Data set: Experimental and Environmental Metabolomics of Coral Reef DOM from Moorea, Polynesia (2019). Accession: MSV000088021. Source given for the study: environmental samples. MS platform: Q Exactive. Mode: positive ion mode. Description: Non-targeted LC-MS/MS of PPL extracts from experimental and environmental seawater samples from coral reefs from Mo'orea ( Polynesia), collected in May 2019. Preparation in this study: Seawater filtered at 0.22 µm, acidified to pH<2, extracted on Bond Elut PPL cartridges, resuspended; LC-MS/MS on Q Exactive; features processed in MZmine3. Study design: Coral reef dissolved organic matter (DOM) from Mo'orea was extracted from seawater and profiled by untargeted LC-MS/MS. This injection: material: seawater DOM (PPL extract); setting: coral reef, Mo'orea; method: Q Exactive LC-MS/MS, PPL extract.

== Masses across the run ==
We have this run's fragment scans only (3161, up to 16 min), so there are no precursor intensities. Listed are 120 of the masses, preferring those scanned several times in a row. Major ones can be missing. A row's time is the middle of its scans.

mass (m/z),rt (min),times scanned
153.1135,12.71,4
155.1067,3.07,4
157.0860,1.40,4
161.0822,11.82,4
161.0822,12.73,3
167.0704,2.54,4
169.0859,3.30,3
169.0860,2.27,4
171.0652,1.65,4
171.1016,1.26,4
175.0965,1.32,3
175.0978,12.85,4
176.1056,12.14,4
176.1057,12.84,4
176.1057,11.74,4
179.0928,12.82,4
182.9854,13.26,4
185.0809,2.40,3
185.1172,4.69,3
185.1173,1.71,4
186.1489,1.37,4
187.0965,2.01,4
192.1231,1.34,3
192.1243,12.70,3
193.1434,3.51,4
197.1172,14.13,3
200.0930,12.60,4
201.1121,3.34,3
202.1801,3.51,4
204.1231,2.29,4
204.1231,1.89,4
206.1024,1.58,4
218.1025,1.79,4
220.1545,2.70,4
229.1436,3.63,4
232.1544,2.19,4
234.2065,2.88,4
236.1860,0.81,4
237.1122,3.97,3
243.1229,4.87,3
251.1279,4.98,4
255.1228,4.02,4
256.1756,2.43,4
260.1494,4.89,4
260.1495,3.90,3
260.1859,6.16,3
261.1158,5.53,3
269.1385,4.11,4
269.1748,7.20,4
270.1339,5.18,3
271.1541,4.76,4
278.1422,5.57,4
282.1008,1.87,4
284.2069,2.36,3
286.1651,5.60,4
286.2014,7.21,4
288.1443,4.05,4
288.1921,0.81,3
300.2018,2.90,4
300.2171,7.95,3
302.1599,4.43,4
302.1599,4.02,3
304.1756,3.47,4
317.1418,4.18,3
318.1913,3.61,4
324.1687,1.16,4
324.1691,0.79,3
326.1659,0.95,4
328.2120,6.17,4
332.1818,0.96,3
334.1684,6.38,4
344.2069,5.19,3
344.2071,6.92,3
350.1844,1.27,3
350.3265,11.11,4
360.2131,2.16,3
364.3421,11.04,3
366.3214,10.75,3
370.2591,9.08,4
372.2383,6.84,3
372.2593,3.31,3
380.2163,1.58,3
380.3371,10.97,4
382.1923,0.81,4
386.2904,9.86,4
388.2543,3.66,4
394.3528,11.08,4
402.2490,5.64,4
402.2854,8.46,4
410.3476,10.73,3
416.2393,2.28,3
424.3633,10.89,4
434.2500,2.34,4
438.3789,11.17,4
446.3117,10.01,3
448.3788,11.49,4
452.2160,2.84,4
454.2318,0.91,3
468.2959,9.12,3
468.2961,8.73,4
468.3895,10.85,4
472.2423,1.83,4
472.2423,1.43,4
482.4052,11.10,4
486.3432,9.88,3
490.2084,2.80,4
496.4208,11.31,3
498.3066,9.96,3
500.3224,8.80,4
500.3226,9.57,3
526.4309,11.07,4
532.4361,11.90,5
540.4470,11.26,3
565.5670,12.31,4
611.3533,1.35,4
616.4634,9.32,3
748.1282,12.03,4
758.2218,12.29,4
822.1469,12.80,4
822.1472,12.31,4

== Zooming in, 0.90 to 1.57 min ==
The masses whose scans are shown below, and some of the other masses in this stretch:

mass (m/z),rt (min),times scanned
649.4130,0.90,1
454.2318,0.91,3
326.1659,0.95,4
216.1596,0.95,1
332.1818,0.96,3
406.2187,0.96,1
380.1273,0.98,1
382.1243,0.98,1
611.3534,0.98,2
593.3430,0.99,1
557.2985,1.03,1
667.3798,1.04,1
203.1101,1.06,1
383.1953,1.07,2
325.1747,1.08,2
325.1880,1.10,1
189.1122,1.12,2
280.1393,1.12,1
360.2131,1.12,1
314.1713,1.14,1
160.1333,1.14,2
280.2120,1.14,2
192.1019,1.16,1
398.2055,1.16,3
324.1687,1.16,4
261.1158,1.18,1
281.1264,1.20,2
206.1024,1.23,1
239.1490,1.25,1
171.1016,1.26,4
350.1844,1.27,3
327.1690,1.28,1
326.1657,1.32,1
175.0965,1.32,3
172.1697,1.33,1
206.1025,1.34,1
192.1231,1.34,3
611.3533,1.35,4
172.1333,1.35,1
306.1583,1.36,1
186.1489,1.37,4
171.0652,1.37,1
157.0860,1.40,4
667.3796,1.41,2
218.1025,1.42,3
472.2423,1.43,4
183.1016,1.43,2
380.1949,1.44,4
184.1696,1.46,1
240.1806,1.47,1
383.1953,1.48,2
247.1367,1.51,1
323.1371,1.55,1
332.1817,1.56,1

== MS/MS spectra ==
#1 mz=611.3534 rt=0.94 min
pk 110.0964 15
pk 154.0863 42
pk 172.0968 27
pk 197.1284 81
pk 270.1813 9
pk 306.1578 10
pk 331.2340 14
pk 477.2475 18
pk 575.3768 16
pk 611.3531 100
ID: Neutral losses: HCl to 575.3768. Low-mass fragments fit 172.0968 C8H14NO3+, 154.0863 C8H12NO2+, 110.0964 C7H12N+. Formula: undetermined. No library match.

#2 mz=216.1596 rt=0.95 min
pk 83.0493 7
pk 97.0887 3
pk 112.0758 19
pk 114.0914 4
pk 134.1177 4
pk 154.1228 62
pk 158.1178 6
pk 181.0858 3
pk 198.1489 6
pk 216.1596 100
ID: The ion is C11H22NO3+. Estimated probability 1.00.
Annotated peaks: 216.1596 = precursor; 198.1489 = C11H20NO2+ (loss of H2O); 158.1178 = C8H16NO2+ (loss of C3H6O); 154.1228 = C9H16NO+ (loss of C2H6O2); 134.1177 = C6H16NO2+ (loss of C5H6O); 114.0914 = C6H12NO+; 112.0758 = C6H10NO+; 83.0493 = C5H7O+

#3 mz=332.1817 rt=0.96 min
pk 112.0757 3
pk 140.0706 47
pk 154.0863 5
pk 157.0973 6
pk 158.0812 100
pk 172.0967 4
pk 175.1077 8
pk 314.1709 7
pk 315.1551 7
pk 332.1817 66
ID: The ion is C14H26N3O6+. Estimated probability 1.00.
Annotated peaks: 332.1817 = precursor; 315.1551 = C14H23N2O6+ (loss of NH3); 314.1709 = C14H24N3O5+ (loss of H2O); 175.1077 = C7H15N2O3+; 172.0967 = C8H14NO3+; 158.0812 = C7H12NO3+; 157.0973 = C7H13N2O2+; 154.0863 = C8H12NO2+; 140.0706 = C7H10NO2+

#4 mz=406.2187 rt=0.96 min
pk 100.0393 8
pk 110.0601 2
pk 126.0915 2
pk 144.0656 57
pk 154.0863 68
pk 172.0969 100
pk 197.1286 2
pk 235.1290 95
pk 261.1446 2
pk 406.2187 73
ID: Tentative formulas, best first: C17H32N3O8+ 0.88. If right, neutral C17H31N3O8, [M+H]+. Assuming C17H32N3O8+: peaks explained: 235.1290 C9H19N2O5+, 172.0969 C8H14NO3+, 154.0863 C8H12NO2+, 144.0656 C6H10NO3+, 100.0393 C4H6NO2+. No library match.

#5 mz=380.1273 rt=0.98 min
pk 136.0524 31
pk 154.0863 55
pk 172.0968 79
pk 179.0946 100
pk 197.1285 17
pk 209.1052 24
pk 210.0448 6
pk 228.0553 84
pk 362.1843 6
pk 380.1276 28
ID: Tentative formulas, best first: C17H22N3O5S+ 0.72. If right, neutral C17H21N3O5S, [M+H]+. Assuming C17H22N3O5S+: fragments: 197.1285 C10H17N2O2+, 172.0968 C8H14NO3+, 154.0863 C8H12NO2+. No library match.

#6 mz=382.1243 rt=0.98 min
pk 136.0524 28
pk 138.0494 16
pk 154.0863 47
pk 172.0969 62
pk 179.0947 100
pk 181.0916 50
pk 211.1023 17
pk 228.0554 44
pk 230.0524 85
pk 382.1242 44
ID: Low-mass fragments fit 172.0969 C8H14NO3+, 154.0863 C8H12NO2+. Formula: undetermined. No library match.

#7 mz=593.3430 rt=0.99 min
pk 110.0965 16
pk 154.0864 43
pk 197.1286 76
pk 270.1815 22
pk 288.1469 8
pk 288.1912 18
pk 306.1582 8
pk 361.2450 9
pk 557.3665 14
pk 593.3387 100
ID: Neutral losses: HCl to 557.3665. Low-mass fragments fit 154.0864 C8H12NO2+, 110.0965 C7H12N+. Formula: undetermined. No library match.

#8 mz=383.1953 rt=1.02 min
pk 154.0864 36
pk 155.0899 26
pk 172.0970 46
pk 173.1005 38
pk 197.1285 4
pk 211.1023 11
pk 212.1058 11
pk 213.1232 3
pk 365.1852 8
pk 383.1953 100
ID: Neutral losses: H2O to 365.1852. Low-mass fragments fit 172.0970 C8H14NO3+, 154.0864 C8H12NO2+. Formula: undetermined. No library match.

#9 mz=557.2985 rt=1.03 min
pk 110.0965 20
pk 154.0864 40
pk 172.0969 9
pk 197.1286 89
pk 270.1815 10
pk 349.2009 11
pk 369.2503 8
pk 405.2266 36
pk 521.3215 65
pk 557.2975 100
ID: Neutral losses: HCl to 521.3215. Low-mass fragments fit 172.0969 C8H14NO3+, 154.0864 C8H12NO2+, 110.0965 C7H12N+. Tentative formulas, best first: C28H46ClN2O7+ 0.08. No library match.

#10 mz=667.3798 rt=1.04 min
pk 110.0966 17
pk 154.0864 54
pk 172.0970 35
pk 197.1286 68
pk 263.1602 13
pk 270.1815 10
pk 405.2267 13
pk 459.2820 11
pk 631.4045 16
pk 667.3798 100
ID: Neutral losses: HCl to 631.4045. Low-mass fragments fit 172.0970 C8H14NO3+, 154.0864 C8H12NO2+, 110.0966 C7H12N+. Formula: undetermined. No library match.

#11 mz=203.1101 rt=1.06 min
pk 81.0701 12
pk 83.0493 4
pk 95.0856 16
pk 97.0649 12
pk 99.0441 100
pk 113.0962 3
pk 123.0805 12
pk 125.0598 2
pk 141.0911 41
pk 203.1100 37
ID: Best ion formula, uncertain: C10H19O2S+. Estimated probability 0.82.
Annotated peaks: 203.1100 = precursor; 141.0911 = C8H13O2+ (loss of C2H6S); 99.0441 = C5H7O2+; 97.0649 = C6H9O+; 95.0856 = C7H11+; 81.0701 = C6H9+

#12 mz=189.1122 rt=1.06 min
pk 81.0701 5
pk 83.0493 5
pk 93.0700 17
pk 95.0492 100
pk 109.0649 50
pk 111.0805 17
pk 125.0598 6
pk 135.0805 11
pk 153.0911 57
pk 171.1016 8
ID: Ion C9H17O4+, likely [M+H]+ of C9H16O4; structure open. Estimated probability 0.88.
Annotated peaks: 171.1016 = C9H15O3+ (loss of H2O); 153.0911 = C9H13O2+ (loss of 2 H2O); 125.0598 = C7H9O2+; 111.0805 = C7H11O+ (loss of C2H6O3); 109.0649 = C7H9O+; 95.0492 = C6H7O+; 93.0700 = C7H9+; 83.0493 = C5H7O+; 81.0701 = C6H9+

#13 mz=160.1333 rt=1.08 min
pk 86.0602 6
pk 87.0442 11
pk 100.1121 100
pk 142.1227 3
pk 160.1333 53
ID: The ion is C8H18NO2+. Estimated probability 1.00.
Annotated peaks: 160.1333 = precursor; 100.1121 = C6H14N+ (loss of C2H4O2); 87.0442 = C4H7O2+ (loss of C4H11N); 86.0602 = C4H8NO+ (loss of C4H10O)

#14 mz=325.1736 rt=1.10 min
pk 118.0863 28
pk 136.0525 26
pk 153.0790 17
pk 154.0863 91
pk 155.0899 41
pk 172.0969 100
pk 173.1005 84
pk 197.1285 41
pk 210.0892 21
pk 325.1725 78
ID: Low-mass fragments fit 172.0969 C8H14NO3+, 154.0863 C8H12NO2+, 118.0863 C5H12NO2+. Formula: undetermined. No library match.

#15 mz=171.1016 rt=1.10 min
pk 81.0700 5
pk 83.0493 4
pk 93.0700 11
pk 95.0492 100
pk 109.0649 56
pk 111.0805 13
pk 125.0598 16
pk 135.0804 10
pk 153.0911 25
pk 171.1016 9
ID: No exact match. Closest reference: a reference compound, CC=CC(CC(=O)O)CC(=O)O ([M+H]+ 173.0808), shifted by -1.9793 (+CH2 -O). Ion C9H15O3+, neutral C9H14O3. The scaffold is a hypothesis.
Annotated peaks: 171.1016 = precursor; 153.0911 = C9H13O2+ (loss of H2O); 111.0805 = C7H11O+ (loss of C2H4O2); 109.0649 = C7H9O+ (loss of C2H6O2); 95.0492 = C6H7O+ (loss of C3H8O2); 93.0700 = C7H9+ (loss of C2H6O3); 83.0493 = C5H7O+ (loss of C4H8O2); 81.0700 = C6H9+ (loss of C3H6O3)

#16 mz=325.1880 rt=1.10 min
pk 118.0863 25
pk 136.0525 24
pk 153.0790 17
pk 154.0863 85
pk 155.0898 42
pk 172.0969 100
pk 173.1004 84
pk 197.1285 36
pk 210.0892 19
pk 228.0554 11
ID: Low-mass fragments fit 172.0969 C8H14NO3+, 154.0863 C8H12NO2+, 118.0863 C5H12NO2+. Formula: undetermined. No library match.

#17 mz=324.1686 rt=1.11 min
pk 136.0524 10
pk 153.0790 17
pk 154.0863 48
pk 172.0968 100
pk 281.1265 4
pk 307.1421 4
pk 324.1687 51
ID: Low-mass fragments fit 172.0968 C8H14NO3+, 154.0863 C8H12NO2+. Tentative formulas, best first: C13H27ClN3O4+ 0.18. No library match.

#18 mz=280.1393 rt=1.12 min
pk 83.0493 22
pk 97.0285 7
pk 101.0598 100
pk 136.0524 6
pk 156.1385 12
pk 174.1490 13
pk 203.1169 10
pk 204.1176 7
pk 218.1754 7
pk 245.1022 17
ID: Best ion formula, uncertain: C11H22NO7+. Estimated probability 0.83.
Annotated peaks: 245.1022 = C11H17O6+ (loss of H2O + NH3); 174.1490 = C9H20NO2+; 156.1385 = C9H18NO+; 101.0598 = C5H9O2+; 97.0285 = C5H5O2+; 83.0493 = C5H7O+
Structure candidates for C11H18O7 [M+NH4]+, most likely first: CC=C(OC1OC(CO)C(O)C(O)C1O)C(C)=O 5%; CCC=CC(=O)OC1OC(CO)C(O)C(O)C1O (in silico) 5%; none of these 90%

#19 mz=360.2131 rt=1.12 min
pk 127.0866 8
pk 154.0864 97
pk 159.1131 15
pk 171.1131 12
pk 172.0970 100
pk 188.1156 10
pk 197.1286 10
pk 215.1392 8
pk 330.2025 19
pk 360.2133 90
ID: Best ion formula, uncertain: C16H30N3O6+. Estimated probability 0.67.
Annotated peaks: 360.2133 = precursor; 330.2025 = C15H28N3O5+ (loss of CH2O); 215.1392 = C10H19N2O3+; 197.1286 = C10H17N2O2+; 172.0970 = C8H14NO3+; 171.1131 = C8H15N2O2+; 159.1131 = C7H15N2O2+; 154.0864 = C8H12NO2+; 127.0866 = C6H11N2O+

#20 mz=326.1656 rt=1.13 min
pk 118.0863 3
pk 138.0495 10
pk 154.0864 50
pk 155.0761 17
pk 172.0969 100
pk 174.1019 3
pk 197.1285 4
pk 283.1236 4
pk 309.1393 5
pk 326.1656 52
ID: Formula: undetermined. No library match.

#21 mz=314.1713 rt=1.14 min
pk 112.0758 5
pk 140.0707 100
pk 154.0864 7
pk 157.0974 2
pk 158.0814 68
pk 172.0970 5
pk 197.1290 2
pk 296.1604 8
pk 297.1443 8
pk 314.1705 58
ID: The ion is C14H24N3O5+. Estimated probability 0.98.
Annotated peaks: 314.1705 = precursor; 297.1443 = C14H21N2O5+ (loss of NH3); 296.1604 = C14H22N3O4+ (loss of H2O); 172.0970 = C8H14NO3+; 158.0814 = C7H12NO3+; 154.0864 = C8H12NO2+; 140.0707 = C7H10NO2+; 112.0758 = C6H10NO+

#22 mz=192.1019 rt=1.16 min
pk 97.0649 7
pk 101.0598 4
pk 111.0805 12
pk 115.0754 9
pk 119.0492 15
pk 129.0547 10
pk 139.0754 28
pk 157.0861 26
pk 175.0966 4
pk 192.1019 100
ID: Best ion formula, uncertain: C11H14NO2+. Estimated probability 0.88.
Annotated peaks: 192.1019 = precursor; 139.0754 = C8H11O2+ (loss of C3H3N); 119.0492 = C8H7O+ (loss of C3H7NO); 115.0754 = C6H11O2+ (loss of C5H3N); 111.0805 = C7H11O+ (loss of C4H3NO); 101.0598 = C5H9O2+ (loss of C6H5N); 97.0649 = C6H9O+ (loss of C5H5NO)

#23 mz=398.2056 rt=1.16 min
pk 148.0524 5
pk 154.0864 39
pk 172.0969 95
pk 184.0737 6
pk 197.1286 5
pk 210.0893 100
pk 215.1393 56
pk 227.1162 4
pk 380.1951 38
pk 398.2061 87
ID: Neutral losses: H2O to 380.1951. Low-mass fragments fit 172.0969 C8H14NO3+, 154.0864 C8H12NO2+. Tentative formulas, best first: C20H29N3NaO4+ 0.17. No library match.

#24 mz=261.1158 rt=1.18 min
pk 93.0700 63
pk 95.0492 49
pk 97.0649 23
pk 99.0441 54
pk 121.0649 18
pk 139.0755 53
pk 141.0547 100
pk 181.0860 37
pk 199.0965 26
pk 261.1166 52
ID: Tentative formulas, best first: C12H21O4S+ 0.87. Assuming C12H21O4S+: fragments: 199.0965 C10H15O4+, 181.0860 C10H13O3+, 141.0547 C7H9O3+, 139.0755 C8H11O2+, 121.0649 C8H9O+, 99.0441 C5H7O2+, 97.0649 C6H9O+, 95.0492 C6H7O+, 93.0700 C7H9+. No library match.

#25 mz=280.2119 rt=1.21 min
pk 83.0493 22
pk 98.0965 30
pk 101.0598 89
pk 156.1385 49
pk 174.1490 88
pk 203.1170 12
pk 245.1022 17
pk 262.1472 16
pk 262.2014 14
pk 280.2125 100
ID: Ion C13H30NO5+, likely [M+H]+ of C13H29NO5; structure open. Estimated probability 0.84.
Annotated peaks: 280.2125 = precursor; 262.2014 = C13H28NO4+ (loss of H2O); 174.1490 = C9H20NO2+; 101.0598 = C5H9O2+; 98.0965 = C6H12N+; 83.0493 = C5H7O+

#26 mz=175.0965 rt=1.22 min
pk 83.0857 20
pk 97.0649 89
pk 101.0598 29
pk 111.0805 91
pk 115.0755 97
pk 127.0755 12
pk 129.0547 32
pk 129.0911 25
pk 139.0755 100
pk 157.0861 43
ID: Ion C8H15O4+, likely [M+H]+ of C8H14O4; structure open. Estimated probability 0.91.
Annotated peaks: 157.0861 = C8H13O3+ (loss of H2O); 139.0755 = C8H11O2+ (loss of 2 H2O); 129.0911 = C7H13O2+ (loss of CH2O2); 129.0547 = C6H9O3+ (loss of C2H6O); 127.0755 = C7H11O2+ (loss of CH4O2); 115.0755 = C6H11O2+ (loss of C2H4O2); 111.0805 = C7H11O+ (loss of CH2O2 + H2O); 101.0598 = C5H9O2+ (loss of C3H6O2); 97.0649 = C6H9O+ (loss of C2H6O3); 83.0857 = C6H11+ (loss of C2H4O4)

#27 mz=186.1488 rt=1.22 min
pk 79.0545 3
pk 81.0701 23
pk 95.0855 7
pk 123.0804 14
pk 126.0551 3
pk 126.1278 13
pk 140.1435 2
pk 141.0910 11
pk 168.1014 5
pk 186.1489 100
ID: The ion is C10H20NO2+. Estimated probability 1.00.
Annotated peaks: 186.1489 = precursor; 141.0910 = C8H13O2+ (loss of C2H7N); 140.1435 = C9H18N+ (loss of CH2O2); 126.1278 = C8H16N+ (loss of C2H4O2); 95.0855 = C7H11+ (loss of C3H9NO2); 81.0701 = C6H9+; 79.0545 = C6H7+

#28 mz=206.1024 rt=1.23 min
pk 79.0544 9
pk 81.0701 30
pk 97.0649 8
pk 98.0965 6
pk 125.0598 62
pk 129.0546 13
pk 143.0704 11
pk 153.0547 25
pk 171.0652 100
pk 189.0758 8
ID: Ion C8H16NO5+, likely [M+NH4]+ of C8H12O5; structure open. Estimated probability 0.99.
Annotated peaks: 189.0758 = C8H13O5+ (loss of NH3); 171.0652 = C8H11O4+ (loss of H2O + NH3); 153.0547 = C8H9O3+ (loss of 2 H2O + NH3); 143.0704 = C7H11O3+ (loss of CH5NO2); 129.0546 = C6H9O3+ (loss of C2H7NO2); 125.0598 = C7H9O2+; 97.0649 = C6H9O+; 81.0701 = C6H9+; 79.0544 = C6H7+

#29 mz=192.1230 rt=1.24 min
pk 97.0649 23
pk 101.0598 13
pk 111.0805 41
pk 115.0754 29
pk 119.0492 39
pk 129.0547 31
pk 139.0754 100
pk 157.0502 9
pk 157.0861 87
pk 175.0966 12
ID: Elutes with scan 26, and the two masses fit one molecule, C8H14O4, as [M+H]+ there and [M+NH4]+ here. That would make the ion C8H18NO4+.
Annotated peaks: 175.0966 = C8H15O4+ (loss of NH3); 157.0861 = C8H13O3+ (loss of H2O + NH3); 139.0754 = C8H11O2+ (loss of 2 H2O + NH3); 129.0547 = C6H9O3+; 115.0754 = C6H11O2+ (loss of C2H7NO2); 111.0805 = C7H11O+; 101.0598 = C5H9O2+ (loss of C3H9NO2); 97.0649 = C6H9O+

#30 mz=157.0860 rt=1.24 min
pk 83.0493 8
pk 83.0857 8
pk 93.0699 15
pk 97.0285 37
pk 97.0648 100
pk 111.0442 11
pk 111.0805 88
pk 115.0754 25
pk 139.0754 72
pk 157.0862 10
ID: Comes out with scan 26, and together they fit one molecule, C8H14O4, as [M+H]+ there and [M+H-H2O]+ here. That would make the ion C8H13O3+.
Annotated peaks: 157.0862 = precursor; 139.0754 = C8H11O2+ (loss of H2O); 115.0754 = C6H11O2+ (loss of C2H2O); 111.0805 = C7H11O+ (loss of CH2O2); 111.0442 = C6H7O2+ (loss of C2H6O); 97.0648 = C6H9O+ (loss of C2H4O2); 97.0285 = C5H5O2+ (loss of C3H8O); 93.0699 = C7H9+ (loss of CH2O2 + H2O); 83.0857 = C6H11+ (loss of C2H2O3); 83.0493 = C5H7O+ (loss of C3H6O2)

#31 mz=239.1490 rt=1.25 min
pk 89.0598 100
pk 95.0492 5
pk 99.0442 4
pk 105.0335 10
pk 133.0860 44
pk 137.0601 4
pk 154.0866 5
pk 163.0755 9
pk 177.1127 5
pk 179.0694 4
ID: Tentatively pentaethylene glycol, OCCOCCOCCOCCOCCO (C10H22O6, [M+H]+). Estimated probability 0.60. Likely class: Organooxygen compounds.
Annotated peaks: 177.1127 = C8H17O4+ (loss of C2H6O2); 137.0601 = C8H9O2+; 105.0335 = C7H5O+; 99.0442 = C5H7O2+; 95.0492 = C6H7O+; 89.0598 = C4H9O2+
Structure candidates for C10H22O6 [M+H]+, most likely first: pentaethylene glycol, OCCOCCOCCOCCOCCO 60%; none of these 40%

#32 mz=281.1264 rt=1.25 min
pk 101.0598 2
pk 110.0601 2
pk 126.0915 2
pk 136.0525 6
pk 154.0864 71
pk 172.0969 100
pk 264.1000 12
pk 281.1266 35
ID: Best ion formula, uncertain: C12H22KN2O3+. This ion alone may not settle the call. Estimated probability 0.59.
Annotated peaks: 281.1266 = precursor; 264.1000 = C12H19KNO3+ (loss of NH3); 172.0969 = C8H14NO3+; 154.0864 = C8H12NO2+; 136.0525 = C6H11KN+

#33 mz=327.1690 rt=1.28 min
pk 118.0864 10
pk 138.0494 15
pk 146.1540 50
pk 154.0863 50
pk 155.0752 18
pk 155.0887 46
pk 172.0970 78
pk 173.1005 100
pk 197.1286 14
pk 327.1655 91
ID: Low-mass fragments fit 172.0970 C8H14NO3+, 154.0863 C8H12NO2+, 146.1540 C8H20NO+, 118.0864 C5H12NO2+. Formula: undetermined. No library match.

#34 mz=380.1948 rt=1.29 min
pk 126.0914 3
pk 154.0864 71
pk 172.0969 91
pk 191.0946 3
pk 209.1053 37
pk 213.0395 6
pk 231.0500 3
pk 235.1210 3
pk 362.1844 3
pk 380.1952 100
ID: Low-mass fragments fit 172.0969 C8H14NO3+, 154.0864 C8H12NO2+. Tentative formulas, best first: C16H31ClN3O5+ 0.10. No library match.

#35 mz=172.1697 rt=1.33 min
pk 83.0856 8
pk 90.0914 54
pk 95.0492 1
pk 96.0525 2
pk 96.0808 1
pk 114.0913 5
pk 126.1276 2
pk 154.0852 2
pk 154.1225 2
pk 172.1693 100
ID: Ion C10H22NO+, likely [M+H]+ of C10H21NO; structure open. Estimated probability 0.97.
Annotated peaks: 172.1693 = precursor; 114.0913 = C6H12NO+ (loss of C4H10); 90.0914 = C4H12NO+ (loss of C6H10); 83.0856 = C6H11+ (loss of C4H11NO)

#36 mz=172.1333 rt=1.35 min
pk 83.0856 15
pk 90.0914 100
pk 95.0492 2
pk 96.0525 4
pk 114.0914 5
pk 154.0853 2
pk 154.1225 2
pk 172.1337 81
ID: The ion is C9H18NO2+. Estimated probability 1.00.
Annotated peaks: 172.1337 = precursor; 114.0914 = C6H12NO+ (loss of C3H6O); 90.0914 = C4H12NO+ (loss of C5H6O); 83.0856 = C6H11+ (loss of C3H7NO2)

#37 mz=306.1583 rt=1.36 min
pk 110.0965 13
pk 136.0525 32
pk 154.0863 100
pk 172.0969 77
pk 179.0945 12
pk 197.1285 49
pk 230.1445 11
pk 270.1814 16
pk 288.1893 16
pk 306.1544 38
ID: Neutral losses: HCl to 270.1814. Low-mass fragments fit 172.0969 C8H14NO3+, 154.0863 C8H12NO2+, 110.0965 C7H12N+. Tentative formulas, best first: C13H25ClN3O3+ 0.13; C12H25N3O4P+ 0.09. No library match.

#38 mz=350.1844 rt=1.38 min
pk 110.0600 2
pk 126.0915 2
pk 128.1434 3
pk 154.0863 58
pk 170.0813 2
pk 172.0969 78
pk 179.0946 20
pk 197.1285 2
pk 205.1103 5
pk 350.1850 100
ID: Low-mass fragments fit 172.0969 C8H14NO3+, 154.0863 C8H12NO2+. Formula: undetermined. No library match.

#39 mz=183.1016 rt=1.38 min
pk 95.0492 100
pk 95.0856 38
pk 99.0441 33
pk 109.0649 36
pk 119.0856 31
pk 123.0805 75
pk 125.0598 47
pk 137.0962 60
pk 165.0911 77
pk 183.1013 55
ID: The ion is C10H15O3+. Estimated probability 1.00.
Annotated peaks: 183.1013 = precursor; 165.0911 = C10H13O2+ (loss of H2O); 137.0962 = C9H13O+ (loss of CH2O2); 125.0598 = C7H9O2+ (loss of C3H6O); 119.0856 = C9H11+ (loss of CH2O2 + H2O); 109.0649 = C7H9O+ (loss of C3H6O2); 99.0441 = C5H7O2+ (loss of C5H8O); 95.0856 = C7H11+ (loss of C3H4O3); 95.0492 = C6H7O+ (loss of C4H8O2)

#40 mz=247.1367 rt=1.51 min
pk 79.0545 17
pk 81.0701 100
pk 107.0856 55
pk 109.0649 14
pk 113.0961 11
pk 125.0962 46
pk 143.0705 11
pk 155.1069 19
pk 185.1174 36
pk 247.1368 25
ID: Tentative formulas, best first: C12H23O3S+ 0.84. If right, neutral C12H22O3S, [M+H]+. Assuming C12H23O3S+: assigned product ions: 185.1174 C10H17O3+, 155.1069 C9H15O2+, 143.0705 C7H11O3+, 125.0962 C8H13O+, 113.0961 C7H13O+, 109.0649 C7H9O+, 107.0856 C8H11+, 81.0701 C6H9+, 79.0545 C6H7+. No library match.

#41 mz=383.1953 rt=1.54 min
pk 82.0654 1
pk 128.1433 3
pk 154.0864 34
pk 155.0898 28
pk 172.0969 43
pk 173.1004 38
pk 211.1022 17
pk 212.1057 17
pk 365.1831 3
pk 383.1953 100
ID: Low-mass fragments fit 172.0969 C8H14NO3+, 154.0864 C8H12NO2+, 128.1433 C8H18N+. Formula: undetermined. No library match.

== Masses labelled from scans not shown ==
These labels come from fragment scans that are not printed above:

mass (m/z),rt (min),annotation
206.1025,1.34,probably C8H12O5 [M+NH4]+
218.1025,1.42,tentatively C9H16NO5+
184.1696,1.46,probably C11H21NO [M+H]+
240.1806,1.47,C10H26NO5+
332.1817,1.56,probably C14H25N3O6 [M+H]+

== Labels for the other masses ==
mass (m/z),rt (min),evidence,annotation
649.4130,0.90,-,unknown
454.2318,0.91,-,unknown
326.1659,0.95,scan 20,unknown
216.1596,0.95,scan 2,C11H22NO3+
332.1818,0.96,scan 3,C14H26N3O6+
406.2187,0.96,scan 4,unknown
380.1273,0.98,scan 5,unknown
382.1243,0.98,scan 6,unknown
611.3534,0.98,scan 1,unknown
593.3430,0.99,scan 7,unknown
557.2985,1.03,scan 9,unknown
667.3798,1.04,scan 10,unknown
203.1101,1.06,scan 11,tentatively C10H19O2S+
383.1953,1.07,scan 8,unknown
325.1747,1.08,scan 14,unknown
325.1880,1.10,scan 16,unknown
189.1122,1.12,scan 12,probably C9H16O4 [M+H]+
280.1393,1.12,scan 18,tentatively C11H22NO7+
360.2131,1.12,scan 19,tentatively C16H30N3O6+
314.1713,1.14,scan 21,C14H24N3O5+
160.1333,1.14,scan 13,C8H18NO2+
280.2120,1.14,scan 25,probably C13H29NO5 [M+H]+
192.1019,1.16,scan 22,tentatively C11H14NO2+
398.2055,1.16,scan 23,unknown
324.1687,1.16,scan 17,unknown
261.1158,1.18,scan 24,unknown
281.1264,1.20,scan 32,tentatively C12H22KN2O3+
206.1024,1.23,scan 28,probably C8H12O5 [M+NH4]+
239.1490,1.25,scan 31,"tentatively pentaethylene glycol, C10H22O6 [M+H]+, usually a lab contaminant"
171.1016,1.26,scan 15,probably C9H14O3 [M+H]+
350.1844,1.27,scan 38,unknown
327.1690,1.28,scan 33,unknown
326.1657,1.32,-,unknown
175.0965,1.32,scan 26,probably C8H14O4 [M+H]+
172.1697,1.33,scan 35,probably C10H21NO [M+H]+
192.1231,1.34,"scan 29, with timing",probably [M+NH4]+ of the molecule that gives 175.0965 (C8H14O4)
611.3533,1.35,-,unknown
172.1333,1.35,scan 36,C9H18NO2+
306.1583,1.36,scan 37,unknown
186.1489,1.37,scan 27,C10H20NO2+
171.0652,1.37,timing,probably [M+H-H2O]+ of the molecule that gives 206.1025 (C8H12O5)
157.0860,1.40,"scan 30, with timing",probably [M+H-H2O]+ of the molecule that gives 175.0965 (C8H14O4)
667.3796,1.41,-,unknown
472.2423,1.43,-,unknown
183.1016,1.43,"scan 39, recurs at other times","C10H15O3+ (perhaps background, or a peak's tail)"
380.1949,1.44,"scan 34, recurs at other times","unknown (perhaps background, or a peak's tail)"
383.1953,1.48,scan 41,unknown
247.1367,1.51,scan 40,unknown
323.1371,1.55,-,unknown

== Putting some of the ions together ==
- At 1.32 min, 3 masses probably come from one molecule, C8H14O4: 175.0965 [M+H]+, 192.1231 [M+NH4]+ and 157.0860 [M+H-H2O]+.
- At 1.34 min, 2 masses probably come from one molecule, C8H12O5: 206.1025 [M+NH4]+ and 171.0652 [M+H-H2O]+.